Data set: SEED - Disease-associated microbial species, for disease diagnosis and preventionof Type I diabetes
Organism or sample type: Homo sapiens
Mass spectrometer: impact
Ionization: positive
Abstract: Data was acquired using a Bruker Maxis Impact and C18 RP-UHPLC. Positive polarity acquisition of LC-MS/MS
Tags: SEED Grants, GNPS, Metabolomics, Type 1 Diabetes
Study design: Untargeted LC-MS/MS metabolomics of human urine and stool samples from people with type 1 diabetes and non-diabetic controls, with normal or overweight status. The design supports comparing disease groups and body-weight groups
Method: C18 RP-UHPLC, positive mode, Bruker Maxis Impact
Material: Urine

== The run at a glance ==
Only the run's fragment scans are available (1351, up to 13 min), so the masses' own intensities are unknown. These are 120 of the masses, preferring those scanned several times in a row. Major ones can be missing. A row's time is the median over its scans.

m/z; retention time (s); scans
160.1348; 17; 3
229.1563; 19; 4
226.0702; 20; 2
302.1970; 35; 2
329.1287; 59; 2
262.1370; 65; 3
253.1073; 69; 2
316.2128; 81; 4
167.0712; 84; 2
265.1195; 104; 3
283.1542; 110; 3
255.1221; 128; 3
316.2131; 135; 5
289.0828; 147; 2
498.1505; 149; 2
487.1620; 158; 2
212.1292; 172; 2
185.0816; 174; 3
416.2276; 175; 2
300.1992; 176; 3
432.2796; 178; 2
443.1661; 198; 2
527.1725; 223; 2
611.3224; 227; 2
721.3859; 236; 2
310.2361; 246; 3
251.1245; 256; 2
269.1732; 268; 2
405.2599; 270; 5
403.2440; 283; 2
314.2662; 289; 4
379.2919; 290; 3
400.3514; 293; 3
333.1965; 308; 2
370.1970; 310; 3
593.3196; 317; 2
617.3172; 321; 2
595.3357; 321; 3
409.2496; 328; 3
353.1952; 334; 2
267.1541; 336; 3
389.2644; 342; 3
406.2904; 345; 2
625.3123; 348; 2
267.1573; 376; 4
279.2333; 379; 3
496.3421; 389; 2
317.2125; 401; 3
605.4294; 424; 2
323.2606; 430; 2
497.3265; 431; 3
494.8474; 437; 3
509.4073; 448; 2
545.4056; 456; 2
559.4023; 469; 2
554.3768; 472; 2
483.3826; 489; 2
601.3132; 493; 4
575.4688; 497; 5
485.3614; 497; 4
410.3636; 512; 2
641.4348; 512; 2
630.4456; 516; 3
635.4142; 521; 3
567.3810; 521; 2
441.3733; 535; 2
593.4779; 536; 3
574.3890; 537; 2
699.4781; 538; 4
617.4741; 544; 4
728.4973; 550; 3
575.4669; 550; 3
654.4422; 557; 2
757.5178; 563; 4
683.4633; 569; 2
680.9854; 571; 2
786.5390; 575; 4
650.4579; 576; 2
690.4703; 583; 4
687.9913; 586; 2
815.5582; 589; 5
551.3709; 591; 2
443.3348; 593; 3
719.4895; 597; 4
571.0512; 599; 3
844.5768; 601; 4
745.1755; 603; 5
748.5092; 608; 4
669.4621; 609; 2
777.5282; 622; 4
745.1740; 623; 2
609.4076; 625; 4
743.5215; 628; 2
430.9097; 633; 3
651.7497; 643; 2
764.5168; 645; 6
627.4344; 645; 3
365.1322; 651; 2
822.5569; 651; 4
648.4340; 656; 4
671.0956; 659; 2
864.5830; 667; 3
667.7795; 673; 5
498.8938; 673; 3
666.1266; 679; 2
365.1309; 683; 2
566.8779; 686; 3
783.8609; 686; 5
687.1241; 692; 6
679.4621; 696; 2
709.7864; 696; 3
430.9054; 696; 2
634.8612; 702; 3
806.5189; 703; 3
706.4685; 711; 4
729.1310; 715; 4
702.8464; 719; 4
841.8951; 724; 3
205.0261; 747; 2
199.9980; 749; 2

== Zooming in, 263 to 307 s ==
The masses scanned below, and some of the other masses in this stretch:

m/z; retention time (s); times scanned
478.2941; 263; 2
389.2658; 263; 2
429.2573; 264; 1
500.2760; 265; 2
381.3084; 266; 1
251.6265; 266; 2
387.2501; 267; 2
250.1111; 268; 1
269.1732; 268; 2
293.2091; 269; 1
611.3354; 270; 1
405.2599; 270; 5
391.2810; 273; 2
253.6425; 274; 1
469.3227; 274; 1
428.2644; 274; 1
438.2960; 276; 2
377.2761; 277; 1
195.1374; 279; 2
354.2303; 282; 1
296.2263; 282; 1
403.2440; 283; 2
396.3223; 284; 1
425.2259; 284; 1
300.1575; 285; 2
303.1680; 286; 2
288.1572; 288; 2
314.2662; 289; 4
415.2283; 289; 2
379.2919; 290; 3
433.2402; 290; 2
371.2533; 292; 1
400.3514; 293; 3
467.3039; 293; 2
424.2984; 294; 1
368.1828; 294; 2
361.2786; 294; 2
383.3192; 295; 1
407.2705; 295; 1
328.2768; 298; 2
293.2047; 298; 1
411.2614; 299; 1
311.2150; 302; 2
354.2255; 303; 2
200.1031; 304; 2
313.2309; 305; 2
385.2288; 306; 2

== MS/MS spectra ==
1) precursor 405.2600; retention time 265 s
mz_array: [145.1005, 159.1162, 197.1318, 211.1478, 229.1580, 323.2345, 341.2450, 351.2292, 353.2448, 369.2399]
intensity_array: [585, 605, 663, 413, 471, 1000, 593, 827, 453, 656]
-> Ion formula probably C24H37O5+. This scan alone may not settle the call. Estimated probability 0.75.
Peak assignments: 145.1005 C11H13+; 159.1162 C12H15+; 197.1318 C15H17+; 211.1478 C16H19+; 229.1580 C16H21O+; 323.2345 C23H31O+; 341.2450 C23H33O2+; 351.2292 C24H31O2+; 369.2399 C24H33O3+
Ranked candidates for C24H36O5 [M+H]+: 7beta-hydroxy-3,12-dioxo-5beta-cholan-24-oate, CC(CCC(=O)O)C1CCC2C3C(O)CC4CC(=O)CCC4(C)C3CC(=O)C12C, p=0.11; 3alpha-Hydroxy-11,12-dioxo-5beta-cholan-24-oic Acid, CC(CCC(=O)O)C1CCC2C3CCC4CC(O)CCC4(C)C3C(=O)C(=O)C12C, p=0.03; none of these, p=0.86

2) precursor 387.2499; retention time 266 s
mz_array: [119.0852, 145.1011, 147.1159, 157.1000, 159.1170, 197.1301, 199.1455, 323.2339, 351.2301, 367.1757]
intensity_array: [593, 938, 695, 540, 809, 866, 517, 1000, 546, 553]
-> Ion formula probably C24H35O4+. Estimated probability 0.77. Likely class: Steroids and steroid derivatives.
Peak assignments: 119.0852 C9H11+; 145.1011 C11H13+; 147.1159 C11H15+; 157.1000 C12H13+; 159.1170 C12H15+; 323.2339 C23H31O+; 351.2301 C24H31O2+
Ranked candidates for C24H34O4 [M+H]+: 3,12-Dioxo-5beta-chol-14-en-24-oic Acid, CC(CCC(=O)O)C1CC=C2C3CCC4CC(=O)CCC4(C)C3CC(=O)C21C, p=0.12; none of these, p=0.88

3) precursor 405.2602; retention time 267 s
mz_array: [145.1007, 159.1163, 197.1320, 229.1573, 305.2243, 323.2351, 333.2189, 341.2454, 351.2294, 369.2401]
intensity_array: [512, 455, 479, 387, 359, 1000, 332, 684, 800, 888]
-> Ion formula probably C24H37O5+. This scan alone may not settle the call. Estimated probability 0.77.
Peak assignments: 145.1007 C11H13+; 159.1163 C12H15+; 197.1320 C15H17+; 229.1573 C16H21O+; 305.2243 C23H29+; 323.2351 C23H31O+; 333.2189 C24H29O+; 341.2454 C23H33O2+; 351.2294 C24H31O2+; 369.2401 C24H33O3+
Ranked candidates for C24H36O5 [M+H]+: 7beta-hydroxy-3,12-dioxo-5beta-cholan-24-oate, CC(CCC(=O)O)C1CCC2C3C(O)CC4CC(=O)CCC4(C)C3CC(=O)C12C, p=0.11; 3alpha-Hydroxy-11,12-dioxo-5beta-cholan-24-oic Acid, CC(CCC(=O)O)C1CCC2C3CCC4CC(O)CCC4(C)C3C(=O)C(=O)C12C, p=0.03; none of these, p=0.86

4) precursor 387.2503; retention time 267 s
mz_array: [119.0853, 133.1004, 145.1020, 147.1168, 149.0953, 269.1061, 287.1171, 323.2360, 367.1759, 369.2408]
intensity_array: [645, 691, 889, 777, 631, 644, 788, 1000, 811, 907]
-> Ion formula probably C24H35O4+. Estimated probability 0.80.
Peak assignments: 119.0853 C9H11+; 133.1004 C10H13+; 145.1020 C11H13+; 147.1168 C11H15+; 149.0953 C10H13O+; 323.2360 C23H31O+; 369.2408 C24H33O3+

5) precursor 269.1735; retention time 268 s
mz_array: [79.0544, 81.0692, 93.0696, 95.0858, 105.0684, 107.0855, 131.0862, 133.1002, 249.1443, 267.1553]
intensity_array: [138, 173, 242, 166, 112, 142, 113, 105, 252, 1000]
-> Ion formula probably C15H25O4+. Estimated probability 0.79.
Peak assignments: 79.0544 C6H7+; 81.0692 C6H9+; 93.0696 C7H9+; 95.0858 C7H11+; 105.0684 C8H9+; 107.0855 C8H11+; 131.0862 C10H11+; 133.1002 C10H13+

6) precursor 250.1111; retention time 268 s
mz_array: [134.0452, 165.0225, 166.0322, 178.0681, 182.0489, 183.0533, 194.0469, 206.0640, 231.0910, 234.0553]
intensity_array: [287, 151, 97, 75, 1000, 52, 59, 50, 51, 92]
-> Likely formula C11H15N5S ([M+H]+, ion C11H16N5S+). Estimated probability 0.92. Likely class: Imidazopyrimidines.
Peak assignments: 134.0452 C5H4N5+; 165.0225 C6H5N4S+; 182.0489 C6H8N5S+
Ranked candidates for C11H15N5S [M+H]+: N-(3-methylbut-2-enyl)-2-methylsulfanyl-7H-purin-6-amine, CSc1nc(NCC=C(C)C)c2[nH]cnc2n1, p=0.34; none of these, p=0.66

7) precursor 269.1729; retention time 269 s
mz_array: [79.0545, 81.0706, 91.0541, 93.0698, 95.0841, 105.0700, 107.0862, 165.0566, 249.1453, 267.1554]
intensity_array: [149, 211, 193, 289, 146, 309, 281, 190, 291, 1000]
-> Ion formula probably C15H25O4+. This scan alone may not settle the call. Estimated probability 0.77.
Peak assignments: 79.0545 C6H7+; 81.0706 C6H9+; 91.0541 C7H7+; 93.0698 C7H9+; 95.0841 C7H11+; 105.0700 C8H9+; 107.0862 C8H11+

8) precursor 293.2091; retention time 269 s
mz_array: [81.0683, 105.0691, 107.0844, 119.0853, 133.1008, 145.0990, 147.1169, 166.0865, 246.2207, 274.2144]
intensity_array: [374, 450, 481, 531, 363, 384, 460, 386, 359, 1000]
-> Ion formula probably C18H29O3+. Estimated probability 0.89.
Peak assignments: 81.0683 C6H9+; 105.0691 C8H9+; 107.0844 C8H11+; 119.0853 C9H11+; 133.1008 C10H13+; 147.1169 C11H15+

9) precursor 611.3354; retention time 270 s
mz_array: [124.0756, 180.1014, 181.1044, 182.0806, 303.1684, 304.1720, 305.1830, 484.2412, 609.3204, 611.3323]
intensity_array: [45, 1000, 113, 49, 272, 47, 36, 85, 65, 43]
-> Likely formula C33H46N4O7 ([M+H]+, ion C33H47N4O7+). Estimated probability 0.84. Likely class: Tetrapyrroles and derivatives.
Peak assignments: 124.0756 C7H10NO+; 180.1014 C10H14NO2+; 182.0806 C9H12NO3+; 484.2412 C26H34N3O6+

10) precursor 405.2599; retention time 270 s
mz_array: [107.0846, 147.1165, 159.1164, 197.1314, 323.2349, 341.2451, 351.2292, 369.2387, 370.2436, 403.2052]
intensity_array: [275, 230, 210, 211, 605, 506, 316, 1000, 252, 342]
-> Likely formula C24H36O5 ([M+H]+, ion C24H37O5+). Estimated probability 0.89. Likely class: Steroids and steroid derivatives.
Peak assignments: 107.0846 C8H11+; 147.1165 C11H15+; 159.1164 C12H15+; 197.1314 C15H17+; 323.2349 C23H31O+; 341.2451 C23H33O2+; 351.2292 C24H31O2+; 369.2387 C24H33O3+

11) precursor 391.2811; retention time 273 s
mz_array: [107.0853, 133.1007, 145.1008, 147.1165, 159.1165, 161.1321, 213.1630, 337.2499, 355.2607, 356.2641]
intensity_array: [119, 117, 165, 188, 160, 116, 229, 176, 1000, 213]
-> Likely cholic acid, CC(CCC(=O)O)C1CCC2C3C(O)CC4CC(O)CCC4(C)C3CC(O)C12C or a close isomer (C24H40O5, [M+H-H2O]+). Estimated probability 0.74.
Peak assignments: 107.0853 C8H11+; 133.1007 C10H13+; 145.1008 C11H13+; 147.1165 C11H15+; 159.1165 C12H15+; 161.1321 C12H17+; 213.1630 C16H21+; 337.2499 C24H33O+; 355.2607 C24H35O2+
Ranked candidates: cholic acid, CC(CCC(=O)O)C1CCC2C3C(O)CC4CC(O)CCC4(C)C3CC(O)C12C as [M+H-H2O]+, p=0.35; CC(CCC(=O)O)C1CCC2C3CCC4CC(O)CCC4(C)C34OC4CC12C as [M+H]+, p=0.04; 3beta-Hydroxy-11-oxo-5beta-cholan-24-oic Acid, CC(CCC(=O)O)C1CCC2C3CCC4CC(O)CCC4(C)C3C(=O)CC12C as [M+H]+, p=0.04; CC(CCC(=O)O)C1CCC2C3C(O)CC4CC(O)CCC4(C)C3C(O)CC12C as [M+H-H2O]+, p=0.04; 3alpha,12alpha,15alpha-Trihydroxy-5beta-cholan-24-oic Acid, CC(CCC(=O)O)C1CC(O)C2C3CCC4CC(O)CCC4(C)C3CC(O)C12C as [M+H-H2O]+, p=0.04; none of these, p=0.49

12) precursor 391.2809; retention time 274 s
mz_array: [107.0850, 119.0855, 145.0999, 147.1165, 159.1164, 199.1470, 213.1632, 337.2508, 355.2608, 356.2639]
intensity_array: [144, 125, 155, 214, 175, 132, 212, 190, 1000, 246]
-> Likely cholic acid, CC(CCC(=O)O)C1CCC2C3C(O)CC4CC(O)CCC4(C)C3CC(O)C12C or a close isomer (C24H40O5, [M+H-H2O]+). Estimated probability 0.74. Likely class: Steroids and steroid derivatives.
Peak assignments: 107.0850 C8H11+; 119.0855 C9H11+; 145.0999 C11H13+; 147.1165 C11H15+; 159.1164 C12H15+; 199.1470 C15H19+; 213.1632 C16H21+; 337.2508 C24H33O+; 355.2608 C24H35O2+
Ranked candidates: cholic acid, CC(CCC(=O)O)C1CCC2C3C(O)CC4CC(O)CCC4(C)C3CC(O)C12C as [M+H-H2O]+, p=0.35; CC(CCC(=O)O)C1CCC2C3CCC4CC(O)CCC4(C)C34OC4CC12C as [M+H]+, p=0.04; 3beta-Hydroxy-11-oxo-5beta-cholan-24-oic Acid, CC(CCC(=O)O)C1CCC2C3CCC4CC(O)CCC4(C)C3C(=O)CC12C as [M+H]+, p=0.04; CC(CCC(=O)O)C1CCC2C3C(O)CC4CC(O)CCC4(C)C3C(O)CC12C as [M+H-H2O]+, p=0.04; 3alpha,12alpha,15alpha-Trihydroxy-5beta-cholan-24-oic Acid, CC(CCC(=O)O)C1CC(O)C2C3CCC4CC(O)CCC4(C)C3CC(O)C12C as [M+H-H2O]+, p=0.04; none of these, p=0.49

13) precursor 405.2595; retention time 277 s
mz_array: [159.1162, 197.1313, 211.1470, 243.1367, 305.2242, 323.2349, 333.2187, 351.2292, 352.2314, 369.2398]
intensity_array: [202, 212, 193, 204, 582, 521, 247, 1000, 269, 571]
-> Tentatively 3a-7,12-diketo-cholanic-acid, CC(CCC(=O)O)C1CCC2C3C(=O)CC4CC(O)CCC4(C)C3CC(=O)C12C or a related isomer (C24H36O5, [M+H]+). Estimated probability 0.69. Likely class: Steroids and steroid derivatives. This scan alone may not settle the call.
Peak assignments: 159.1162 C12H15+; 197.1313 C15H17+; 211.1470 C16H19+; 243.1367 C16H19O2+; 305.2242 C23H29+; 323.2349 C23H31O+; 333.2187 C24H29O+; 351.2292 C24H31O2+; 369.2398 C24H33O3+
Ranked candidates for C24H36O5 [M+H]+: 3a-7,12-diketo-cholanic-acid, CC(CCC(=O)O)C1CCC2C3C(=O)CC4CC(O)CCC4(C)C3CC(=O)C12C, p=0.37; CC(CCC(=O)O)C1CC(=O)C2=C3CCC4CC(O)CCC4(C)C3CC(O)C21C, p=0.04; CC12CCC(O)CC1CC(=O)C1(C)C2CC(=O)C2(C)C(CCCC(=O)O)CCC21, p=0.04; 3alpha-Hydroxy-11,12-dioxo-5beta-cholan-24-oic Acid, CC(CCC(=O)O)C1CCC2C3CCC4CC(O)CCC4(C)C3C(=O)C(=O)C12C, p=0.03; 2beta,3beta-Dihydroxy-6-oxo-5alpha-chol-7-en-24-oic acid, CC(CCC(=O)O)C1CCC2C3=CC(=O)C4CC(O)C(O)CC4(C)C3CCC21C, p=0.03; none of these, p=0.49

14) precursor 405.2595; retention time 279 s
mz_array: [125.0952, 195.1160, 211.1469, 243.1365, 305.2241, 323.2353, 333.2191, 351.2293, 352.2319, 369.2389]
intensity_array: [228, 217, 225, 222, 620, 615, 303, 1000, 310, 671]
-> Tentatively 3a-7,12-diketo-cholanic-acid, CC(CCC(=O)O)C1CCC2C3C(=O)CC4CC(O)CCC4(C)C3CC(=O)C12C or a related isomer (C24H36O5, [M+H]+). Estimated probability 0.70. Likely class: Steroids and steroid derivatives. This scan alone may not settle the call.
Peak assignments: 125.0952 C8H13O+; 195.1160 C15H15+; 211.1469 C16H19+; 243.1365 C16H19O2+; 305.2241 C23H29+; 323.2353 C23H31O+; 333.2191 C24H29O+; 351.2293 C24H31O2+; 369.2389 C24H33O3+
Ranked candidates for C24H36O5 [M+H]+: 3a-7,12-diketo-cholanic-acid, CC(CCC(=O)O)C1CCC2C3C(=O)CC4CC(O)CCC4(C)C3CC(=O)C12C, p=0.37; CC(CCC(=O)O)C1CC(=O)C2=C3CCC4CC(O)CCC4(C)C3CC(O)C21C, p=0.04; CC12CCC(O)CC1CC(=O)C1(C)C2CC(=O)C2(C)C(CCCC(=O)O)CCC21, p=0.04; 3alpha-Hydroxy-11,12-dioxo-5beta-cholan-24-oic Acid, CC(CCC(=O)O)C1CCC2C3CCC4CC(O)CCC4(C)C3C(=O)C(=O)C12C, p=0.03; 2beta,3beta-Dihydroxy-6-oxo-5alpha-chol-7-en-24-oic acid, CC(CCC(=O)O)C1CCC2C3=CC(=O)C4CC(O)C(O)CC4(C)C3CCC21C, p=0.03; none of these, p=0.49

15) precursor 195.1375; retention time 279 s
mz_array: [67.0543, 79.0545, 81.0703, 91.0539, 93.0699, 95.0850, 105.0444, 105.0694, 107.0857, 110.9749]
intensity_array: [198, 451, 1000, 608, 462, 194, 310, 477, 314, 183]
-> Composition C12H19O2+; not identified further. Estimated probability 1.00.
Peak assignments: 67.0543 C5H7+; 79.0545 C6H7+; 81.0703 C6H9+; 91.0539 C7H7+; 93.0699 C7H9+; 95.0850 C7H11+; 105.0694 C8H9+; 107.0857 C8H11+

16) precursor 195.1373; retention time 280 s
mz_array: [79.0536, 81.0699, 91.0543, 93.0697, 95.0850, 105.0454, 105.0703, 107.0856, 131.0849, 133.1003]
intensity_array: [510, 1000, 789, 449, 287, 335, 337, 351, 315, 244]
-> Composition C12H19O2+; not identified further. Estimated probability 1.00.
Peak assignments: 79.0536 C6H7+; 81.0699 C6H9+; 91.0543 C7H7+; 93.0697 C7H9+; 95.0850 C7H11+; 105.0703 C8H9+; 107.0856 C8H11+; 131.0849 C10H11+; 133.1003 C10H13+

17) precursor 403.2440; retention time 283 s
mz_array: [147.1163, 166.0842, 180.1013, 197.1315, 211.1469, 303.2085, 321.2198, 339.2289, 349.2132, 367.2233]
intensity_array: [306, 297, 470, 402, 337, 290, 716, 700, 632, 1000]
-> Likely formula C24H34O5 ([M+H]+, ion C24H35O5+). Estimated probability 0.92. Likely class: Steroids and steroid derivatives.
Peak assignments: 147.1163 C11H15+; 197.1315 C15H17+; 211.1469 C16H19+; 303.2085 C23H27+; 321.2198 C23H29O+; 339.2289 C23H31O2+; 349.2132 C24H29O2+; 367.2233 C24H31O3+
Ranked candidates for C24H34O5 [M+H]+: Dehydrocholic acid, CC(CCC(=O)O)C1CCC2C3C(=O)CC4CC(=O)CCC4(C)C3CC(=O)C12C, p=0.13; CC(CCC(=O)O)C1CCC2C3CC(=O)C4CC(=O)CCC4(C)C3CC(=O)C12C, p=0.10; none of these, p=0.77

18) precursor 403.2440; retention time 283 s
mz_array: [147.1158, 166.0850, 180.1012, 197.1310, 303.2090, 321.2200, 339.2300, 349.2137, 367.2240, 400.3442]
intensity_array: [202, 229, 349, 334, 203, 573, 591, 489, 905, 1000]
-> Likely formula C24H34O5 ([M+H]+, ion C24H35O5+). This scan alone may not settle the call. Estimated probability 0.88.
Peak assignments: 147.1158 C11H15+; 197.1310 C15H17+; 303.2090 C23H27+; 321.2200 C23H29O+; 339.2300 C23H31O2+; 349.2137 C24H29O2+; 367.2240 C24H31O3+
Ranked candidates for C24H34O5 [M+H]+: Dehydrocholic acid, CC(CCC(=O)O)C1CCC2C3C(=O)CC4CC(=O)CCC4(C)C3CC(=O)C12C, p=0.12; CC(CCC(=O)O)C1CCC2C3CC(=O)C4CC(=O)CCC4(C)C3CC(=O)C12C, p=0.09; none of these, p=0.79

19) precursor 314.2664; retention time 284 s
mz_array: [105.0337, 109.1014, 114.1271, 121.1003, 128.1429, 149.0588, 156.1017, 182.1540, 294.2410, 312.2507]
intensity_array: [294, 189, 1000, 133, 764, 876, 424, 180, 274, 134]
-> Ion formula probably C18H36NO3+. Estimated probability 0.84.
Peak assignments: 105.0337 C7H5O+; 109.1014 C8H13+; 114.1271 C7H16N+; 121.1003 C9H13+; 128.1429 C8H18N+; 156.1017 C8H14NO2+; 182.1540 C11H20NO+

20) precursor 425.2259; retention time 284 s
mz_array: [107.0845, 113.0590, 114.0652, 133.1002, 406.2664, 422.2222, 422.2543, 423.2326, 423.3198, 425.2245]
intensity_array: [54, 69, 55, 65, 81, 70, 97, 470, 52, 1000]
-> Appears at about the same time as scan 17, and the two masses fit one molecule, C24H34O5, as [M+H]+ there and [M+Na]+ here. Going by this scan only: Ion formula probably C19H34N2NaO7+. This scan alone may not settle the call.

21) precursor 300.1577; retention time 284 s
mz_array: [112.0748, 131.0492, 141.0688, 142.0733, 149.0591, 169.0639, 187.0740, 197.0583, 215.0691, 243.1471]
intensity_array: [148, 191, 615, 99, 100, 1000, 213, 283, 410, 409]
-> Tentatively O=C(C=CC=CC=Cc1ccc(O)c(O)c1)N1CCCCC1 (C18H21NO3, [M+H]+). This scan alone may not settle the call. Estimated probability 0.57.
Peak assignments: 112.0748 C6H10NO+; 131.0492 C9H7O+; 141.0688 C11H9+; 149.0591 C9H9O2+; 169.0639 C12H9O+; 187.0740 C12H11O2+; 197.0583 C13H9O2+; 215.0691 C13H11O3+
Ranked candidates for C18H21NO3 [M+H]+: O=C(C=CC=CC=Cc1ccc(O)c(O)c1)N1CCCCC1, p=0.57; none of these, p=0.43

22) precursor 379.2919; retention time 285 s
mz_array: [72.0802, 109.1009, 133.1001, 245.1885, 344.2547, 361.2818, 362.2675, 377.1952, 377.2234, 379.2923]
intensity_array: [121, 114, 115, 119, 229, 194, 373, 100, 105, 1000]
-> Ion formula probably C22H39N2O3+. This scan alone may not settle the call. Estimated probability 0.62.
Peak assignments: 72.0802 C4H10N+; 109.1009 C8H13+; 133.1001 C10H13+; 344.2547 C22H34NO2+; 361.2818 C22H37N2O2+; 362.2675 C22H36NO3+; 379.2923 C22H39N2O3+ (precursor)

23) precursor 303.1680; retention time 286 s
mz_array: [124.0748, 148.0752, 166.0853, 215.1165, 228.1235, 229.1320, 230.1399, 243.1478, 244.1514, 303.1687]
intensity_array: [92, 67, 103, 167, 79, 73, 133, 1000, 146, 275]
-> Tentatively CCC1=C(C)C(=O)NC1=Cc1[nH]c(C)c(CCC(=O)O)c1C or a related isomer (C17H22N2O3, [M+H]+). Estimated probability 0.51. Likely class: Tetrapyrroles and derivatives.
Peak assignments: 124.0748 C7H10NO+; 148.0752 C9H10NO+; 166.0853 C9H12NO2+; 215.1165 C13H15N2O+; 229.1320 C14H17N2O+; 243.1478 C15H19N2O+; 303.1687 C17H23N2O3+ (precursor)
Ranked candidates for C17H22N2O3 [M+H]+: CCC1=C(C)C(=O)NC1=Cc1[nH]c(C)c(CCC(=O)O)c1C, p=0.29; CCC1=C(CC)C(=Cc2[nH]cc(CCC(=O)O)c2C)NC1=O, p=0.05; CCC1=C(C)C(=O)NC1=Cc1cc(C)c(CCCC(=O)O)[nH]1, p=0.04; none of these, p=0.62

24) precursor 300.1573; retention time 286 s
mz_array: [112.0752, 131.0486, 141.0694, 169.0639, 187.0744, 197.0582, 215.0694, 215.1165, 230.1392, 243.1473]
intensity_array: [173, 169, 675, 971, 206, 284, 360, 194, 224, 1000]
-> Ion formula probably C18H22NO3+. Estimated probability 0.69.
Peak assignments: 112.0752 C6H10NO+; 131.0486 C9H7O+; 141.0694 C11H9+; 169.0639 C12H9O+; 187.0744 C12H11O2+; 197.0582 C13H9O2+; 215.0694 C13H11O3+

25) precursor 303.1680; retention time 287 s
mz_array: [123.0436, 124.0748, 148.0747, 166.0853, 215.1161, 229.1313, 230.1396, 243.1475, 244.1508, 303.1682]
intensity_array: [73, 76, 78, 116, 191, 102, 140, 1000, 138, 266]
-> Tentatively CCC1=C(C)C(=O)NC1=Cc1[nH]c(C)c(CCC(=O)O)c1C or a related isomer (C17H22N2O3, [M+H]+). Estimated probability 0.51. Likely class: Tetrapyrroles and derivatives.
Peak assignments: 123.0436 C7H7O2+; 124.0748 C7H10NO+; 148.0747 C9H10NO+; 166.0853 C9H12NO2+; 215.1161 C13H15N2O+; 229.1313 C14H17N2O+; 243.1475 C15H19N2O+; 303.1682 C17H23N2O3+ (precursor)
Ranked candidates for C17H22N2O3 [M+H]+: CCC1=C(C)C(=O)NC1=Cc1[nH]c(C)c(CCC(=O)O)c1C, p=0.29; CCC1=C(CC)C(=Cc2[nH]cc(CCC(=O)O)c2C)NC1=O, p=0.05; CCC1=C(C)C(=O)NC1=Cc1cc(C)c(CCCC(=O)O)[nH]1, p=0.04; none of these, p=0.62

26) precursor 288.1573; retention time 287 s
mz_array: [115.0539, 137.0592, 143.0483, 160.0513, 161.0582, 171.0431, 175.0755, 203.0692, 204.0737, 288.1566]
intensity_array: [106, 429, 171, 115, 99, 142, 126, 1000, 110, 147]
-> Composition C17H22NO3+; not identified further. Estimated probability 1.00. Likely class: Phenols.
Peak assignments: 115.0539 C9H7+; 137.0592 C8H9O2+; 143.0483 C10H7O+; 161.0582 C10H9O2+; 171.0431 C11H7O2+; 175.0755 C11H11O2+; 203.0692 C12H11O3+; 288.1566 C17H22NO3+ (precursor)

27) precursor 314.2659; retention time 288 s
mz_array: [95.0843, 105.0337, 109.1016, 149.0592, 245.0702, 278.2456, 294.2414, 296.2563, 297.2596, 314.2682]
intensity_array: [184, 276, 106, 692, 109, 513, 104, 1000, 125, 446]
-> Likely formula C18H35NO3 ([M+H]+, ion C18H36NO3+). Estimated probability 0.80.
Peak assignments: 95.0843 C7H11+; 105.0337 C7H5O+; 109.1016 C8H13+; 278.2456 C18H32NO+; 296.2563 C18H34NO2+; 314.2682 C18H36NO3+ (precursor)

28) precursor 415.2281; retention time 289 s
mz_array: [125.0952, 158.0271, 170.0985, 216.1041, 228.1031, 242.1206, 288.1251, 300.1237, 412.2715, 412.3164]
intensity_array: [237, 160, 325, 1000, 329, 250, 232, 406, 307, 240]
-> Ion formula probably C21H35O8+. This scan alone may not settle the call. Much of the strong signal is not assigned to this ion.

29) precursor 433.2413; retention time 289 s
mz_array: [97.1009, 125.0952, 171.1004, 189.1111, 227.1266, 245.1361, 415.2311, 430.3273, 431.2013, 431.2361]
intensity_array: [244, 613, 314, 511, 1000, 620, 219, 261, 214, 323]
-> Ion formula probably C21H37O9+.
Peak assignments: 97.1009 C7H13+; 125.0952 C8H13O+; 171.1004 C9H15O3+; 189.1111 C9H17O4+; 227.1266 C12H19O4+; 245.1361 C12H21O5+; 415.2311 C21H35O8+

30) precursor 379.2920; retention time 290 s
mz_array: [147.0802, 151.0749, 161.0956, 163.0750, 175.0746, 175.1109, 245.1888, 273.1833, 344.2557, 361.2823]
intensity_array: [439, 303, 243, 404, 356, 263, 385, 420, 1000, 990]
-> Likely formula C22H38N2O3 ([M+H]+, ion C22H39N2O3+). Estimated probability 0.77.
Peak assignments: 147.0802 C10H11O+; 151.0749 C9H11O2+; 161.0956 C11H13O+; 163.0750 C10H11O2+; 175.0746 C11H11O2+; 175.1109 C12H15O+; 344.2557 C22H34NO2+; 361.2823 C22H37N2O2+

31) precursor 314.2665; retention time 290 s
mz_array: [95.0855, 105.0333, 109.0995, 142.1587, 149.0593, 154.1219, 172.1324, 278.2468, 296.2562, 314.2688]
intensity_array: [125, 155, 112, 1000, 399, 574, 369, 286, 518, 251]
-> Composition C18H36NO3+; not identified further. Estimated probability 0.99.
Peak assignments: 95.0855 C7H11+; 105.0333 C7H5O+; 109.0995 C8H13+; 142.1587 C9H20N+; 154.1219 C9H16NO+; 172.1324 C9H18NO2+; 278.2468 C18H32NO+; 296.2562 C18H34NO2+; 314.2688 C18H36NO3+ (precursor)

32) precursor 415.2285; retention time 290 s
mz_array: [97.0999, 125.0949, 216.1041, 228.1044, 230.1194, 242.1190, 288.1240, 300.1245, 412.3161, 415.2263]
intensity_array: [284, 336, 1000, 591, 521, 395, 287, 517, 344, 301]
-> Ion formula probably C21H35O8+. This scan alone may not settle the call. Much of the strong signal is not assigned to this ion.

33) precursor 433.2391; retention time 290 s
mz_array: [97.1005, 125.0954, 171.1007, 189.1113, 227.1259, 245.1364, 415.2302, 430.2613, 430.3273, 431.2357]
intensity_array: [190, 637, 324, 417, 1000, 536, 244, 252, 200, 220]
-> Ion formula probably C21H37O9+.
Peak assignments: 97.1005 C7H13+; 125.0954 C8H13O+; 171.1007 C9H15O3+; 189.1113 C9H17O4+; 227.1259 C12H19O4+; 245.1364 C12H21O5+; 415.2302 C21H35O8+

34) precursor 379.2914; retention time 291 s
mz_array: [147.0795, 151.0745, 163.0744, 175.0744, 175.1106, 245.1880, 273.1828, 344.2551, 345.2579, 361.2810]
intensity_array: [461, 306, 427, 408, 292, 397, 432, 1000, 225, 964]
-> Likely formula C22H38N2O3 ([M+H]+, ion C22H39N2O3+). Estimated probability 0.88.
Peak assignments: 147.0795 C10H11O+; 151.0745 C9H11O2+; 163.0744 C10H11O2+; 175.0744 C11H11O2+; 175.1106 C12H15O+; 344.2551 C22H34NO2+; 361.2810 C22H37N2O2+

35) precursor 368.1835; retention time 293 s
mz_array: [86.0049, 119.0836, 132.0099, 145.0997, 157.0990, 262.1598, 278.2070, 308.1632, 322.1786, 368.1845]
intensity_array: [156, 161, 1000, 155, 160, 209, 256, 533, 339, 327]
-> Ion formula probably C19H30NO4S+. This scan alone may not settle the call. Estimated probability 0.75.
Peak assignments: 86.0049 C3H4NS+; 119.0836 C9H11+; 145.0997 C11H13+

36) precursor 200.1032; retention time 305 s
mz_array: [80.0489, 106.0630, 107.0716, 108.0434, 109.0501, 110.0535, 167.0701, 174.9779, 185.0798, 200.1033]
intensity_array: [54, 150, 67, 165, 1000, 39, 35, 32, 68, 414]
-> Composition C13H14NO+; not identified further. Much of the strong signal is not assigned to this ion.

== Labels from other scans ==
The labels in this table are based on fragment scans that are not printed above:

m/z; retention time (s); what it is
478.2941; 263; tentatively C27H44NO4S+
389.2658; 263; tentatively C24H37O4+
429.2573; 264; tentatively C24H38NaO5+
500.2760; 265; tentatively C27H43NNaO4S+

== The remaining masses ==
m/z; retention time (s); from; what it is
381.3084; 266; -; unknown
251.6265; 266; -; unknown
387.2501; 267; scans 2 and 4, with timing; probably [M+H-H2O]+ of the molecule that gives 405.2599 (tentatively 3a-7,12-diketo-cholanic-acid or an isomer)
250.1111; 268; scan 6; probably C11H15N5S [M+H]+
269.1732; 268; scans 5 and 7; tentatively C15H25O4+
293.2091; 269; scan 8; tentatively C18H29O3+
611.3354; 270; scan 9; probably C33H46N4O7 [M+H]+
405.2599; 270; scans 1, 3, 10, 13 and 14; tentatively 3a-7,12-diketo-cholanic-acid or an isomer, C24H36O5 [M+H]+
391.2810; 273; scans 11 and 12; likely cholic acid or an isomer, C24H40O5 [M+H-H2O]+
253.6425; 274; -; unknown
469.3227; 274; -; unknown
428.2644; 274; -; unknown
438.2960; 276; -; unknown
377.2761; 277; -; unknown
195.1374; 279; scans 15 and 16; C12H19O2+
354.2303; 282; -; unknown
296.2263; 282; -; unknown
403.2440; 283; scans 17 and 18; probably C24H34O5 [M+H]+
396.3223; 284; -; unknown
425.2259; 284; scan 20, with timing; tentatively C19H34N2NaO7+, though it may just be [M+Na]+ of the molecule that gives 403.2440 (C24H34O5)
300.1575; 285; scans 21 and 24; tentatively O=C(C=CC=CC=Cc1ccc(O)c(O)c1)N1CCCCC1, C18H21NO3 [M+H]+
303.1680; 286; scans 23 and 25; tentatively CCC1=C(C)C(=O)NC1=Cc1[nH]c(C)c(CCC(=O)O)c1C or an isomer, C17H22N2O3 [M+H]+
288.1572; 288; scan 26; C17H22NO3+
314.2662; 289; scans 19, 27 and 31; probably C18H35NO3 [M+H]+
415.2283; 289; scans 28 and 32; tentatively C21H35O8+ (the spectrum may be mixed)
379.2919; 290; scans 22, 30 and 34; probably C22H38N2O3 [M+H]+
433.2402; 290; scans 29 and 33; tentatively C21H37O9+
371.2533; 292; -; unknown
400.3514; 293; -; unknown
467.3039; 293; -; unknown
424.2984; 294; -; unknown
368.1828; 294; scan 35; tentatively C19H30NO4S+
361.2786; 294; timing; probably [M+H-H2O]+ of the molecule that gives 379.2919 (C22H38N2O3)
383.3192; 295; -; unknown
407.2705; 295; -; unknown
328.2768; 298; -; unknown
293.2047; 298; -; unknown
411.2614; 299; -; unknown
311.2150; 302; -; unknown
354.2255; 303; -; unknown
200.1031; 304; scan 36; probably C13H14NO+ (the spectrum may be mixed)
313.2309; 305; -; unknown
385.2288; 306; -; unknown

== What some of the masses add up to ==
- At 270 s, 2 masses probably come from one molecule, tentatively 3a-7,12-diketo-cholanic-acid or an isomer (C24H36O5): 405.2599 [M+H]+ and 387.2501 [M+H-H2O]+.
- At 290 s, 2 masses probably come from one molecule, C22H38N2O3: 379.2919 [M+H]+ and 361.2786 [M+H-H2O]+.